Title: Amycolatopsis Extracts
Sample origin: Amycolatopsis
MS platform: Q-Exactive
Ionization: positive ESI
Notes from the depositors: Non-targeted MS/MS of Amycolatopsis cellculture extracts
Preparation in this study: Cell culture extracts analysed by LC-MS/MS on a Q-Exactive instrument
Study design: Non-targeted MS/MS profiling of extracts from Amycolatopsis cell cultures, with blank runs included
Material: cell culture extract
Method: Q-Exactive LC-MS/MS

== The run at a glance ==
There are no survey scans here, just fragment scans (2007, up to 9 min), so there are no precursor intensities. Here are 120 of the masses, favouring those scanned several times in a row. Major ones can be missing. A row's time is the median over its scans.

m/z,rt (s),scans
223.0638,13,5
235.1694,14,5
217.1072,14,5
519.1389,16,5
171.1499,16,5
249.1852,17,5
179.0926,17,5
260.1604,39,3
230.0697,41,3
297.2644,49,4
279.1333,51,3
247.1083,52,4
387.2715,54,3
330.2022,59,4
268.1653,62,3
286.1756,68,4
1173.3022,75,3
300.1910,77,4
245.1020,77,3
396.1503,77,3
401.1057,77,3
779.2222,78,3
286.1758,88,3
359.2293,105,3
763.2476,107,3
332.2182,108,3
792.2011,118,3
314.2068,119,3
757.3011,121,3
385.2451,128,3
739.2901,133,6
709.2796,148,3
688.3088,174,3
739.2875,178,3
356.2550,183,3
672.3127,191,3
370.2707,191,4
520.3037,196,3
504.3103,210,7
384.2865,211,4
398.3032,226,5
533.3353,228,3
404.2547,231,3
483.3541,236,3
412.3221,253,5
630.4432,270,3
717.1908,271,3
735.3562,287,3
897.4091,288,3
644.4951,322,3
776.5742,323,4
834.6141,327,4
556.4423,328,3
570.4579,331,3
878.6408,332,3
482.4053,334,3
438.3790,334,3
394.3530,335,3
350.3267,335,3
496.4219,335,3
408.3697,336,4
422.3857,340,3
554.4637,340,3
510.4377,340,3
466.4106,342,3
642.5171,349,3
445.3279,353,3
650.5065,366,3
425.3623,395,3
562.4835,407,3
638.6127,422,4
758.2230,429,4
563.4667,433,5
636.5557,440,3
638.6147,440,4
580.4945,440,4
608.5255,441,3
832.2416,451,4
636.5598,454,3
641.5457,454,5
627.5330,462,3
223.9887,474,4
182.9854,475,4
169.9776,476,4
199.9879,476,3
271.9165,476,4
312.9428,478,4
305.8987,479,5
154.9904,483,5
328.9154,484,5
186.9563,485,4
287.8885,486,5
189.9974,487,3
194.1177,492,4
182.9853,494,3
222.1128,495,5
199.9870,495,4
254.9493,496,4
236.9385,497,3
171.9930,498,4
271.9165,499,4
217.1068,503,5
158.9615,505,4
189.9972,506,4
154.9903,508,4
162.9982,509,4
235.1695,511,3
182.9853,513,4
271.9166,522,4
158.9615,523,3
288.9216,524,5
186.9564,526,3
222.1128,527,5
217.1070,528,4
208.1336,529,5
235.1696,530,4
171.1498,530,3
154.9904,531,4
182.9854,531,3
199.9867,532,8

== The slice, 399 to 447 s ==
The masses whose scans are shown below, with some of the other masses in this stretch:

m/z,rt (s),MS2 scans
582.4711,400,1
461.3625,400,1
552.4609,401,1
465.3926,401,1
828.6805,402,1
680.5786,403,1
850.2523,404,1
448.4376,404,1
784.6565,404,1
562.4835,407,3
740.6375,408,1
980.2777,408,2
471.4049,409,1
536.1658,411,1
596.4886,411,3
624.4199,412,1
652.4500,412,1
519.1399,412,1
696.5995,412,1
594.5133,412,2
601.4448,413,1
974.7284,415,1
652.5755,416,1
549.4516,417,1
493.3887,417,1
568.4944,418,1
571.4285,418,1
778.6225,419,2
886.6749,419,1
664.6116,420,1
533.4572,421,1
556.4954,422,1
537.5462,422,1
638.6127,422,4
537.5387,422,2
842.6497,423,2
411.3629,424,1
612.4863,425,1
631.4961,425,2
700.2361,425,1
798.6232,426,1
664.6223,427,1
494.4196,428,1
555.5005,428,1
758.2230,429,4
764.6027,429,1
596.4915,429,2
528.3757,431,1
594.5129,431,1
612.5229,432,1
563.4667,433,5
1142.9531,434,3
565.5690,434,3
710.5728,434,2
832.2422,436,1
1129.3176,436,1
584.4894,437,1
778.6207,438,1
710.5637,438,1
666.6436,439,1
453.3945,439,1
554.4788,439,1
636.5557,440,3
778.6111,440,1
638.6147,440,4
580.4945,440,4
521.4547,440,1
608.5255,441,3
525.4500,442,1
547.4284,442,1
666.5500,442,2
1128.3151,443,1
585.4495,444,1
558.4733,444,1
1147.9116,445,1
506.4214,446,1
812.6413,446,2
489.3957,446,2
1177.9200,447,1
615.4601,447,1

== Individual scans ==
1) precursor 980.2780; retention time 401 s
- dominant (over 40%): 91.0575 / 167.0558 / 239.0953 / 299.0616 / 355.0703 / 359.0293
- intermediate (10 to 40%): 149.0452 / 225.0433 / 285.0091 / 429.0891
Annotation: Reads as siloxane background ion.

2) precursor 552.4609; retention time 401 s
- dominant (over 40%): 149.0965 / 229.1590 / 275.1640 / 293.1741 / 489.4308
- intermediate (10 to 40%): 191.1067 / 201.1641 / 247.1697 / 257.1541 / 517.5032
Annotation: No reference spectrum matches. Candidate ion formulas, none certain: C33H62NO5+, score 0.61. If right, neutral C33H58O5, [M+NH4]+. If C33H62NO5+: fragment formulas: 489.4308 C32H57O3+, 293.1741 C17H25O4+, 275.1640 C17H23O3+, 257.1541 C17H21O2+, 247.1697 C16H23O2+, 229.1590 C16H21O+, 201.1641 C15H21+, 191.1067 C12H15O2+, 149.0965 C10H13O+.

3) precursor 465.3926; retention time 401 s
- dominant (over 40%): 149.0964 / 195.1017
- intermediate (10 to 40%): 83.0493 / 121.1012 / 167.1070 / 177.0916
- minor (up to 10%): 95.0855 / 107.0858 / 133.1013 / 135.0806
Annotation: Best ion formula, uncertain: C29H53O4+.
Annotated peaks: 195.1017 = C11H15O3+; 177.0916 = C11H13O2+; 167.1070 = C10H15O2+; 149.0964 = C10H13O+; 135.0806 = C9H11O+; 133.1013 = C10H13+; 121.1012 = C9H13+; 107.0858 = C8H11+; 95.0855 = C7H11+; 83.0493 = C5H7O+

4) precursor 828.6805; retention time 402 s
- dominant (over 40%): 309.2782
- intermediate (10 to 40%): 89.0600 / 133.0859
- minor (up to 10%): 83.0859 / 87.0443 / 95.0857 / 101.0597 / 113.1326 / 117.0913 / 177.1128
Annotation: Best ion formula, uncertain: C44H94NO12+. This scan alone may not settle the call.
Annotated peaks: 309.2782 = C20H37O2+; 113.1326 = C8H17+; 95.0857 = C7H11+; 87.0443 = C4H7O2+

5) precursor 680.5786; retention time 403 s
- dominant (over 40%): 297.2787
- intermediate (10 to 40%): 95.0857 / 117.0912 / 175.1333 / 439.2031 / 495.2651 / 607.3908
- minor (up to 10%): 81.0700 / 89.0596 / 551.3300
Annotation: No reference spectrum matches. Candidate ion formulas, none certain: C41H78NO6+, score 0.11. Fragments with one fitting formula: 117.0912 C6H13O2+, 95.0857 C7H11+, 89.0596 C4H9O2+, 81.0700 C6H9+.

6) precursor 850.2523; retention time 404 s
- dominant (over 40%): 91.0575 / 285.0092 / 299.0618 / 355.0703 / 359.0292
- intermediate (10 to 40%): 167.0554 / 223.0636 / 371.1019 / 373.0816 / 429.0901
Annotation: Reads as siloxane background ion.

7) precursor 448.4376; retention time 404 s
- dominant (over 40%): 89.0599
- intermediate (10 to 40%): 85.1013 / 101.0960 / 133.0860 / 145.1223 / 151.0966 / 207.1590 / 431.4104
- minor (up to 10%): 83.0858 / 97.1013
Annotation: Ion C26H58NO4+, likely [M+NH4]+ of C26H54O4; structure open.
Annotated peaks: 431.4104 = C26H55O4+ loss of NH3; 207.1590 = C10H23O4+; 151.0966 = C6H15O4+; 145.1223 = C8H17O2+; 101.0960 = C6H13O+; 97.1013 = C7H13+; 85.1013 = C6H13+; 83.0858 = C6H11+
Structure candidates for C26H54O4 [M+NH4]+, most likely first: 2-[2-(2-icosoxyethoxy)ethoxy]ethanol, CCCCCCCCCCCCCCCCCCCCOCCOCCOCCO: 49%; 1-[2-[2-(2-decoxyethoxy)ethoxy]ethoxy]decane, CCCCCCCCCCOCCOCCOCCOCCCCCCCCCC: 7%; CC(C)CCCC(C)CCOCCOCCOCCOCCC(C)CCCC(C)C: 5%; CC(C)CCCC(C)CCCC(C)CCCC(C)CCOCCOCCOCCO: 5%; something else: 34%

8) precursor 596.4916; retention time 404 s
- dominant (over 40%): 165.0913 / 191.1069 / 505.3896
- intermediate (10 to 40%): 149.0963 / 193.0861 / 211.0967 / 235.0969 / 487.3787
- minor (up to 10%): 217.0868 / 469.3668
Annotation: Ion C35H66NO6+, likely [M+NH4]+ of C35H62O6; structure open.
Annotated peaks: 235.0969 = C13H15O4+; 217.0868 = C13H13O3+; 211.0967 = C11H15O4+; 193.0861 = C11H13O3+; 191.1069 = C12H15O2+; 165.0913 = C10H13O2+; 149.0963 = C10H13O+
Structure candidates for C35H62O6 [M+NH4]+, most likely first: CCCCCCCCCCCCCCCCCCOC(=O)CC1OC2OC3(C)CCC4C(C)CCC(C1C)C24OO3: 28%; CCCCCCCCCOc1c(O)c(OC(=O)O)c(CCCCC)c(CCCCC)c1OCCCCCCCCC: 6%; something else: 66%

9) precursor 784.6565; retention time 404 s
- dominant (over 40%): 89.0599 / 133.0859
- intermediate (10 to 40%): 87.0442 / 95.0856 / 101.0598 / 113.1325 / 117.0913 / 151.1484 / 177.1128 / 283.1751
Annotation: Ion C42H90NO11+, likely [M+NH4]+ of C42H86O11; structure open.
Annotated peaks: 283.1751 = C12H27O7+; 151.1484 = C11H19+; 117.0913 = C6H13O2+; 113.1325 = C8H17+; 101.0598 = C5H9O2+; 95.0856 = C7H11+; 87.0442 = C4H7O2+

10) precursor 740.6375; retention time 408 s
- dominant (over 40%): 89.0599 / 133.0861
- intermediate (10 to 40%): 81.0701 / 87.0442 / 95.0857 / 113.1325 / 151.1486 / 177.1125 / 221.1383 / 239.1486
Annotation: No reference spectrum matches. No confident formula. Fragments with one fitting formula: 151.1486 C11H19+, 113.1325 C8H17+, 95.0857 C7H11+, 89.0599 C4H9O2+, 87.0442 C4H7O2+, 81.0701 C6H9+. Often a marker: 89.0599 (polyethylene glycol unit); isomers are possible.

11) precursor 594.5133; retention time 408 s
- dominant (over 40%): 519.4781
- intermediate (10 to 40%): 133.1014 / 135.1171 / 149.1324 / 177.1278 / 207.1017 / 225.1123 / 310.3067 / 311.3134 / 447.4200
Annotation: Best ion formula, uncertain: C36H68NO5+. The call may need more than this one scan.
Annotated peaks: 519.4781 = C34H63O3+ loss of C2H5NO2; 447.4200 = C30H55O2+ loss of C6H13NO3; 225.1123 = C12H17O4+; 207.1017 = C12H15O3+; 177.1278 = C12H17O+; 149.1324 = C11H17+; 135.1171 = C10H15+; 133.1014 = C10H13+

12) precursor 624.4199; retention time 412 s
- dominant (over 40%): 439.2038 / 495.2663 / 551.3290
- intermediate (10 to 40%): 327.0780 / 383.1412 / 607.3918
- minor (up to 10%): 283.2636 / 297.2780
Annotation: Best ion formula, uncertain: C38H59NO4P+.
Annotated peaks: 607.3918 = C38H56O4P+ loss of NH3; 551.3290 = C34H48O4P+ loss of C4H11N; 495.2663 = C30H40O4P+ loss of C8H19N; 439.2038 = C26H32O4P+ loss of C12H27N; 383.1412 = C22H24O4P+; 327.0780 = C18H16O4P+
Structure candidates for C38H55O4P [M+NH4]+, most likely first: CC(C)(C)c1ccc(OP(=O)(Oc2ccc(C(C)(C)C)cc2C(C)(C)C)Oc2ccc(C(C)(C)C)cc2C(C)(C)C)cc1 (in silico): 15%; something else: 85%

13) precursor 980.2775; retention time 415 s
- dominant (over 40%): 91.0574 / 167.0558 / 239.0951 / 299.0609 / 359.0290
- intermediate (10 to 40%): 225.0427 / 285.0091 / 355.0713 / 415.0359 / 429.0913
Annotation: Reads as siloxane background ion.

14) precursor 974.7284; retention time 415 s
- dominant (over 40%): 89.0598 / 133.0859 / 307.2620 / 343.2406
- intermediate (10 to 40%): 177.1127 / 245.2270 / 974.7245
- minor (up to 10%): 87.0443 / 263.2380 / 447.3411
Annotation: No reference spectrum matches. No confident formula. Fragments with one fitting formula: 89.0598 C4H9O2+, 87.0443 C4H7O2+. Often a marker: 89.0598 (polyethylene glycol unit); isomers are possible.

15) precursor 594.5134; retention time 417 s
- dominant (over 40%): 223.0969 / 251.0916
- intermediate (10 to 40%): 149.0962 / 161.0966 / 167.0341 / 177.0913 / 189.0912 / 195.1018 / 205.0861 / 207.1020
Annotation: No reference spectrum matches. No confident formula.

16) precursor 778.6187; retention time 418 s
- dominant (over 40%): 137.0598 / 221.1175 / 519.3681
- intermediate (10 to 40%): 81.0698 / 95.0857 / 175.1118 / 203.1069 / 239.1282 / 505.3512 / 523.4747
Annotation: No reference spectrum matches. No confident formula. Fragments with one fitting formula: 95.0857 C7H11+, 81.0698 C6H9+.

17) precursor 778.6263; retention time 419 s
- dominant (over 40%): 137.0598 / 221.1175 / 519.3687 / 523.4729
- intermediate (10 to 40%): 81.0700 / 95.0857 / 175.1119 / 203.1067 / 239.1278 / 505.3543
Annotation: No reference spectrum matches. No confident formula. Fragments with one fitting formula: 95.0857 C7H11+, 81.0700 C6H9+.

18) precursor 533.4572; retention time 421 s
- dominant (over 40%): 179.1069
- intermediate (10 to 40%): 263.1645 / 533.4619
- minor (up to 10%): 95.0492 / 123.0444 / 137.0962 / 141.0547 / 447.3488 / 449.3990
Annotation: Best ion formula, uncertain: C34H61O4+.
Annotated peaks: 533.4619 = C34H61O4+ precursor; 449.3990 = C29H53O3+ loss of C5H8O; 447.3488 = C28H47O4+ loss of C6H14; 263.1645 = C16H23O3+; 179.1069 = C11H15O2+; 141.0547 = C7H9O3+; 137.0962 = C9H13O+

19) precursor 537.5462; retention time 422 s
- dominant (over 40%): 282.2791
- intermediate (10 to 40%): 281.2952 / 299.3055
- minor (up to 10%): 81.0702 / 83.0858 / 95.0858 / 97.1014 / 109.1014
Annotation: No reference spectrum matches. Candidate ion formulas, none certain: C33H69N4O+, score 0.47.

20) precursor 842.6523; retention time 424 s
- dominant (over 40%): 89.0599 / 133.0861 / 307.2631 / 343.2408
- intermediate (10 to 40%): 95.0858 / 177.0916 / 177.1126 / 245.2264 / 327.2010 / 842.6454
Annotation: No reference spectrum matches. No confident formula. Fragments with one fitting formula: 95.0858 C7H11+, 89.0599 C4H9O2+. Often a marker: 89.0599 (polyethylene glycol unit); isomers are possible.

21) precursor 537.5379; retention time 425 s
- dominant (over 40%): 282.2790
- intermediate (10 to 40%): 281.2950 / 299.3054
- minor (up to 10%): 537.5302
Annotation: [M+H]+ of C34H68N2O2; probably N-[2-(hexadecanoylamino)ethyl]hexadecanamide, CCCCCCCCCCCCCCCC(=O)NCCNC(=O)CCCCCCCCCCCCCCC or a near isomer.
Annotated peaks: 537.5302 = C34H69N2O2+ precursor; 299.3054 = C18H39N2O+; 282.2790 = C18H36NO+; 281.2950 = C18H37N2+

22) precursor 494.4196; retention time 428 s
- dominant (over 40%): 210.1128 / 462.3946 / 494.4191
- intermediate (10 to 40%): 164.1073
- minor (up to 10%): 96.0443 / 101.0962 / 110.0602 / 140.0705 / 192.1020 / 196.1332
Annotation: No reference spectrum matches. Candidate ion formulas, none certain: C30H56NO4+, score 0.84. If C30H56NO4+: fragments: 462.3946 C29H52NO3+, 210.1128 C11H16NO3+, 196.1332 C11H18NO2+, 192.1020 C11H14NO2+, 164.1073 C10H14NO+, 140.0705 C7H10NO2+, 110.0602 C6H8NO+, 101.0962 C6H13O+, 96.0443 C5H6NO+. Neutral losses: CH4O to 462.3946.

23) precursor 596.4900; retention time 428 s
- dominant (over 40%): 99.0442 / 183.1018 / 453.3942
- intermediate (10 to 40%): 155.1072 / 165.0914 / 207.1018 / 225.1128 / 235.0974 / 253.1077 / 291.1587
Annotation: Ion C35H66NO6+, likely [M+NH4]+ of C35H62O6; structure open.
Annotated peaks: 453.3942 = C28H53O4+ loss of C7H13NO2; 291.1587 = C17H23O4+; 253.1077 = C13H17O5+; 235.0974 = C13H15O4+; 225.1128 = C12H17O4+; 207.1018 = C12H15O3+; 183.1018 = C10H15O3+; 165.0914 = C10H13O2+; 155.1072 = C9H15O2+; 99.0442 = C5H7O2+

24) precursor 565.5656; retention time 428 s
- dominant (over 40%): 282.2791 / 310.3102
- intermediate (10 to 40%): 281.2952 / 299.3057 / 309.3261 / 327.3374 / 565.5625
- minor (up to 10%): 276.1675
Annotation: [M+H]+ of C36H72N2O2; probably N-[2-(hexadecanoylamino)ethyl]octadecanamide, CCCCCCCCCCCCCCCCCC(=O)NCCNC(=O)CCCCCCCCCCCCCCC or a near isomer.
Annotated peaks: 565.5625 = C36H73N2O2+ precursor; 327.3374 = C20H43N2O+; 310.3102 = C20H40NO+; 309.3261 = C20H41N2+; 299.3057 = C18H39N2O+; 282.2791 = C18H36NO+; 281.2952 = C18H37N2+

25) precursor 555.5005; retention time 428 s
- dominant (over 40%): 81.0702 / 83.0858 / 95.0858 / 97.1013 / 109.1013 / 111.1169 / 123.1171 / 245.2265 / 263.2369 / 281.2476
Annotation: Ion C34H67O5+, likely [M+H]+ of C34H66O5; structure open.
Annotated peaks: 281.2476 = C18H33O2+; 263.2369 = C18H31O+; 245.2265 = C18H29+; 123.1171 = C9H15+; 111.1169 = C8H15+; 109.1013 = C8H13+; 97.1013 = C7H13+; 95.0858 = C7H11+; 83.0858 = C6H11+; 81.0702 = C6H9+

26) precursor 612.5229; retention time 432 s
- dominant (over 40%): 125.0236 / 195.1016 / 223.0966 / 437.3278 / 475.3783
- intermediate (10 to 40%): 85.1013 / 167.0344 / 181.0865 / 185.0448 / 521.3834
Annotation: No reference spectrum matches. No confident formula. Fragments with one fitting formula: 85.1013 C6H13+.

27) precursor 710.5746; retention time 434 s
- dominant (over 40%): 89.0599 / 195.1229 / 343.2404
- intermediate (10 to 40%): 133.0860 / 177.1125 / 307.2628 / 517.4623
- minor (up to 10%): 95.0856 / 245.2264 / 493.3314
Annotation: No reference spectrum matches. No confident formula. Fragments with one fitting formula: 95.0856 C7H11+, 89.0599 C4H9O2+. Often a marker: 89.0599 (polyethylene glycol unit); isomers are possible.

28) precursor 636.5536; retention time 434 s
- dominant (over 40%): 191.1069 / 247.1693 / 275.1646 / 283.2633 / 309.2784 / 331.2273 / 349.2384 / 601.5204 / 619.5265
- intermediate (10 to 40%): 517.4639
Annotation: Ion C39H74NO5+, likely [M+NH4]+ of C39H70O5; structure open.
Annotated peaks: 619.5265 = C39H71O5+ loss of NH3; 601.5204 = C39H69O4+ loss of H2O + NH3; 517.4639 = C34H61O3+ loss of C5H13NO2; 349.2384 = C21H33O4+; 331.2273 = C21H31O3+; 309.2784 = C20H37O2+; 283.2633 = C18H35O2+; 275.1646 = C17H23O3+; 247.1693 = C16H23O2+; 191.1069 = C12H15O2+

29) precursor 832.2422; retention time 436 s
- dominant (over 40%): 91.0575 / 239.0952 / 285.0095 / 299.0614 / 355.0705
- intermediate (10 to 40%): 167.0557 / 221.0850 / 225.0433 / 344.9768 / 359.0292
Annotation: Reads as siloxane background ion.

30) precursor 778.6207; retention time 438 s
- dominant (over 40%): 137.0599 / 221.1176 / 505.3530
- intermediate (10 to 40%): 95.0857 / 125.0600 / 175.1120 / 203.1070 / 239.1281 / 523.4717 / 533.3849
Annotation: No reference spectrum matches. No confident formula. Fragments with one fitting formula: 125.0600 C7H9O2+, 95.0857 C7H11+.

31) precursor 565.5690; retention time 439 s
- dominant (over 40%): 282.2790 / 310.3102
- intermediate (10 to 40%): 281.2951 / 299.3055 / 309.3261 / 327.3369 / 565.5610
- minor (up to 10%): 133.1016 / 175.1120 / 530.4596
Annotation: [M+H]+ of C36H72N2O2; probably N-[2-(hexadecanoylamino)ethyl]octadecanamide, CCCCCCCCCCCCCCCCCC(=O)NCCNC(=O)CCCCCCCCCCCCCCC or a near isomer.
Annotated peaks: 565.5610 = C36H73N2O2+ precursor; 327.3369 = C20H43N2O+; 310.3102 = C20H40NO+; 309.3261 = C20H41N2+; 299.3055 = C18H39N2O+; 282.2790 = C18H36NO+; 281.2951 = C18H37N2+

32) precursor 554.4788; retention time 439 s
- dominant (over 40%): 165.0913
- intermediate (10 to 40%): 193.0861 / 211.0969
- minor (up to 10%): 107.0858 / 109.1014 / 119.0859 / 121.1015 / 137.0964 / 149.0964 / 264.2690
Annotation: Composition C33H64NO5+; not identified further.
Annotated peaks: 264.2690 = C18H34N+; 211.0969 = C11H15O4+; 193.0861 = C11H13O3+; 165.0913 = C10H13O2+; 149.0964 = C10H13O+; 137.0964 = C9H13O+; 121.1015 = C9H13+; 109.1014 = C8H13+; 107.0858 = C8H11+

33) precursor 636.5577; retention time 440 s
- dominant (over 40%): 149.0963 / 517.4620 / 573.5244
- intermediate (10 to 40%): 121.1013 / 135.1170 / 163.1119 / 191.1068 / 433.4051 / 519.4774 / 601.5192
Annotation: Ion C39H74NO5+, likely [M+NH4]+ of C39H70O5; structure open.
Annotated peaks: 601.5192 = C39H69O4+ loss of H2O + NH3; 573.5244 = C38H69O3+ loss of CH5NO2; 519.4774 = C34H63O3+ loss of C5H11NO2; 517.4620 = C34H61O3+ loss of C5H13NO2; 433.4051 = C29H53O2+; 191.1068 = C12H15O2+; 163.1119 = C11H15O+; 149.0963 = C10H13O+; 135.1170 = C10H15+; 121.1013 = C9H13+

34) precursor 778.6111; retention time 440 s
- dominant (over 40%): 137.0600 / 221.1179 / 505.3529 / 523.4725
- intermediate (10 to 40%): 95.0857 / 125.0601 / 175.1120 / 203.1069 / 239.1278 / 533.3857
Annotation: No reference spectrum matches. No confident formula. Fragments with one fitting formula: 125.0601 C7H9O2+, 95.0857 C7H11+.

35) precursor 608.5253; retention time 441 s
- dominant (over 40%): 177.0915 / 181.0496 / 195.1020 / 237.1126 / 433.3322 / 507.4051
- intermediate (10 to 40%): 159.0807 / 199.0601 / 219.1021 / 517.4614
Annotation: Ion C37H70NO5+, likely [M+NH4]+ of C37H66O5; structure open.
Annotated peaks: 517.4614 = C34H61O3+ loss of C3H9NO2; 507.4051 = C31H55O5+ loss of C6H15N; 237.1126 = C13H17O4+; 219.1021 = C13H15O3+; 199.0601 = C9H11O5+; 195.1020 = C11H15O3+; 181.0496 = C9H9O4+; 177.0915 = C11H13O2+; 159.0807 = C11H11O+

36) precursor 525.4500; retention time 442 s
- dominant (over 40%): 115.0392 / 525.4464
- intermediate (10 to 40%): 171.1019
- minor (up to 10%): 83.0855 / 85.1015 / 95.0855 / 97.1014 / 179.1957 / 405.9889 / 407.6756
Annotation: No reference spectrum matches. Candidate ion formulas, none certain: C32H61O5+, score 0.52. If right, neutral C32H60O5, [M+H]+. If C32H61O5+: assigned ions: 171.1019 C9H15O3+, 115.0392 C5H7O3+, 95.0855 C7H11+, 85.1015 C6H13+.

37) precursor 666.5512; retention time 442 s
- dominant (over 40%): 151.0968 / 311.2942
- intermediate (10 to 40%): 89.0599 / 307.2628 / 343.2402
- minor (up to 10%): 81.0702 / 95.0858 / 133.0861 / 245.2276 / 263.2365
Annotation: Tentatively CCCCCCCCCCCCCCCCCC(=O)OCCOCCOCCOCCOCCOCCOCCOCCCC or a related isomer (C36H72O9, [M+NH4]+).
Annotated peaks: 311.2942 = C20H39O2+; 307.2628 = C20H35O2+; 263.2365 = C18H31O+; 151.0968 = C6H15O4+; 95.0858 = C7H11+
Structure candidates for C36H72O9 [M+NH4]+, most likely first: CCCCCCCCCCCCCCCCCC(=O)OCCOCCOCCOCCOCCOCCOCCOCCCC: 36%; something else: 64%

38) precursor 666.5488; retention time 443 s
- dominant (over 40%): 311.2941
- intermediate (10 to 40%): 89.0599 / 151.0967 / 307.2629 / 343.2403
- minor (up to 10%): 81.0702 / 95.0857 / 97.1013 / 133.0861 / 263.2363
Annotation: Tentatively CCCCCCCCCCCCCCCCCC(=O)OCCOCCOCCOCCOCCOCCOCCOCCCC or a related isomer (C36H72O9, [M+NH4]+).
Annotated peaks: 311.2941 = C20H39O2+; 307.2629 = C20H35O2+; 263.2363 = C18H31O+; 151.0967 = C6H15O4+; 95.0857 = C7H11+
Structure candidates for C36H72O9 [M+NH4]+, most likely first: CCCCCCCCCCCCCCCCCC(=O)OCCOCCOCCOCCOCCOCCOCCOCCCC: 36%; something else: 64%

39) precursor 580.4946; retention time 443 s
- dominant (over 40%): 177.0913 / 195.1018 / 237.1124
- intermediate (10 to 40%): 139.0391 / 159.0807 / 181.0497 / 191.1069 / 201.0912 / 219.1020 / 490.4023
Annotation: Best ion formula, uncertain: C35H66NO5+.
Annotated peaks: 490.4023 = C31H54O4+•; 237.1124 = C13H17O4+; 219.1020 = C13H15O3+; 201.0912 = C13H13O2+; 195.1018 = C11H15O3+; 191.1069 = C12H15O2+; 181.0497 = C9H9O4+; 177.0913 = C11H13O2+; 159.0807 = C11H11O+; 139.0391 = C7H7O3+

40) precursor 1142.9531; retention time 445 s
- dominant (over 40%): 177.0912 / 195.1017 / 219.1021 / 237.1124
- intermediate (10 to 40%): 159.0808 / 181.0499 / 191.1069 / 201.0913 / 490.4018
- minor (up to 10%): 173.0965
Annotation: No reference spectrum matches. No confident formula.

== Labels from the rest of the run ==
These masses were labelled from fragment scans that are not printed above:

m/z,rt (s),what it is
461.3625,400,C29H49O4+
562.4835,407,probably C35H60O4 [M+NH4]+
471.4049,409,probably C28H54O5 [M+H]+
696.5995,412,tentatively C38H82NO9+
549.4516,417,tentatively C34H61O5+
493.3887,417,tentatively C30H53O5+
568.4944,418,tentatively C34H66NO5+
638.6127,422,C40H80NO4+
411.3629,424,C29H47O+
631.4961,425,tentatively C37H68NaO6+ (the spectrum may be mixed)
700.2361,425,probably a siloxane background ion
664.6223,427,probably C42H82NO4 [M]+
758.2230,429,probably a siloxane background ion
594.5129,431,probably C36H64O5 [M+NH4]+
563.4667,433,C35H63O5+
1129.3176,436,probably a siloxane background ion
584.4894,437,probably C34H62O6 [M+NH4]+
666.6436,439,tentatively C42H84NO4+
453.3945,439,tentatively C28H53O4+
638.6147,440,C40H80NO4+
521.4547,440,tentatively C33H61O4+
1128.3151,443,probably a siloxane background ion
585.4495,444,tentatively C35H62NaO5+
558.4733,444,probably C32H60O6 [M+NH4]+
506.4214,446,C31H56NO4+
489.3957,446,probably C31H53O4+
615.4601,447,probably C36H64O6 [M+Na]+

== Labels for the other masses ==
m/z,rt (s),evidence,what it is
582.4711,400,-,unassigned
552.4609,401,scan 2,unassigned
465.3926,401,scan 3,tentatively C29H53O4+
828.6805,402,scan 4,tentatively C44H94NO12+
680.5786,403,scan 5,unassigned
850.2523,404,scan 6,probably a siloxane background ion
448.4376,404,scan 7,probably C26H54O4 [M+NH4]+
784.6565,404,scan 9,probably C42H86O11 [M+NH4]+
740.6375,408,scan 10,unassigned
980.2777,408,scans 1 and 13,probably a siloxane background ion
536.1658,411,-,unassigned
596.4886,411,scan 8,probably C35H62O6 [M+NH4]+
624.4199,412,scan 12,tentatively C38H59NO4P+
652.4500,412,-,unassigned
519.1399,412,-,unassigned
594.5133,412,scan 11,tentatively C36H68NO5+
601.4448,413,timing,probably [M+Na]+ of the molecule that gives 596.4886 (C35H62O6)
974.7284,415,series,"likely an ethoxylated polymer, in a series with steps of C2H4O"
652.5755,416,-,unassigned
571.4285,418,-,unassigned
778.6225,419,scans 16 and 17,unassigned
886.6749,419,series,"likely an ethoxylated polymer, in a series with steps of C2H4O"
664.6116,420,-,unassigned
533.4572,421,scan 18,tentatively C34H61O4+
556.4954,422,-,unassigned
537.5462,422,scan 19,unassigned
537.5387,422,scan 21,"likely N-[2-(hexadecanoylamino)ethyl]hexadecanamide or an isomer, C34H68N2O2 [M+H]+, usually a lab contaminant"
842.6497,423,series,"likely an ethoxylated polymer, in a series with steps of C2H4O"
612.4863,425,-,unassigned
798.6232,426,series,"likely an ethoxylated polymer, in a series with steps of C2H4O"
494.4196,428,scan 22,unassigned
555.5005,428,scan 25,probably C34H66O5 [M+H]+
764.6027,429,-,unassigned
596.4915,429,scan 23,probably C35H62O6 [M+NH4]+
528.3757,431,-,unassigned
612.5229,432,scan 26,unassigned
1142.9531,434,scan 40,unassigned
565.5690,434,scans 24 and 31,"likely N-[2-(hexadecanoylamino)ethyl]octadecanamide or an isomer, C36H72N2O2 [M+H]+, usually a lab contaminant"
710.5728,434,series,"likely an ethoxylated polymer, in a series with steps of C2H4O"
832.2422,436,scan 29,probably a siloxane background ion
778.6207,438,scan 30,unassigned
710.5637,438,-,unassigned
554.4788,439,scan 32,C33H64NO5+
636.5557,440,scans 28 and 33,probably C39H70O5 [M+NH4]+
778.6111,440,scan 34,unassigned
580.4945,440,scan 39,tentatively C35H66NO5+
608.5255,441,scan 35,probably C37H66O5 [M+NH4]+
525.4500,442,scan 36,unassigned
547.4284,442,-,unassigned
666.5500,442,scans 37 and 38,"tentatively CCCCCCCCCCCCCCCCCC(=O)OCCOCCOCCOCCOCCOCCOCCOCCCC or an isomer, C36H72O9 [M+NH4]+, usually a lab contaminant"
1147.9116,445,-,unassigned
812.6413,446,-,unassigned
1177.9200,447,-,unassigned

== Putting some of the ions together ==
- At 411 s, 2 masses probably come from one molecule, C35H62O6: 596.4886 [M+NH4]+ and 601.4448 [M+Na]+.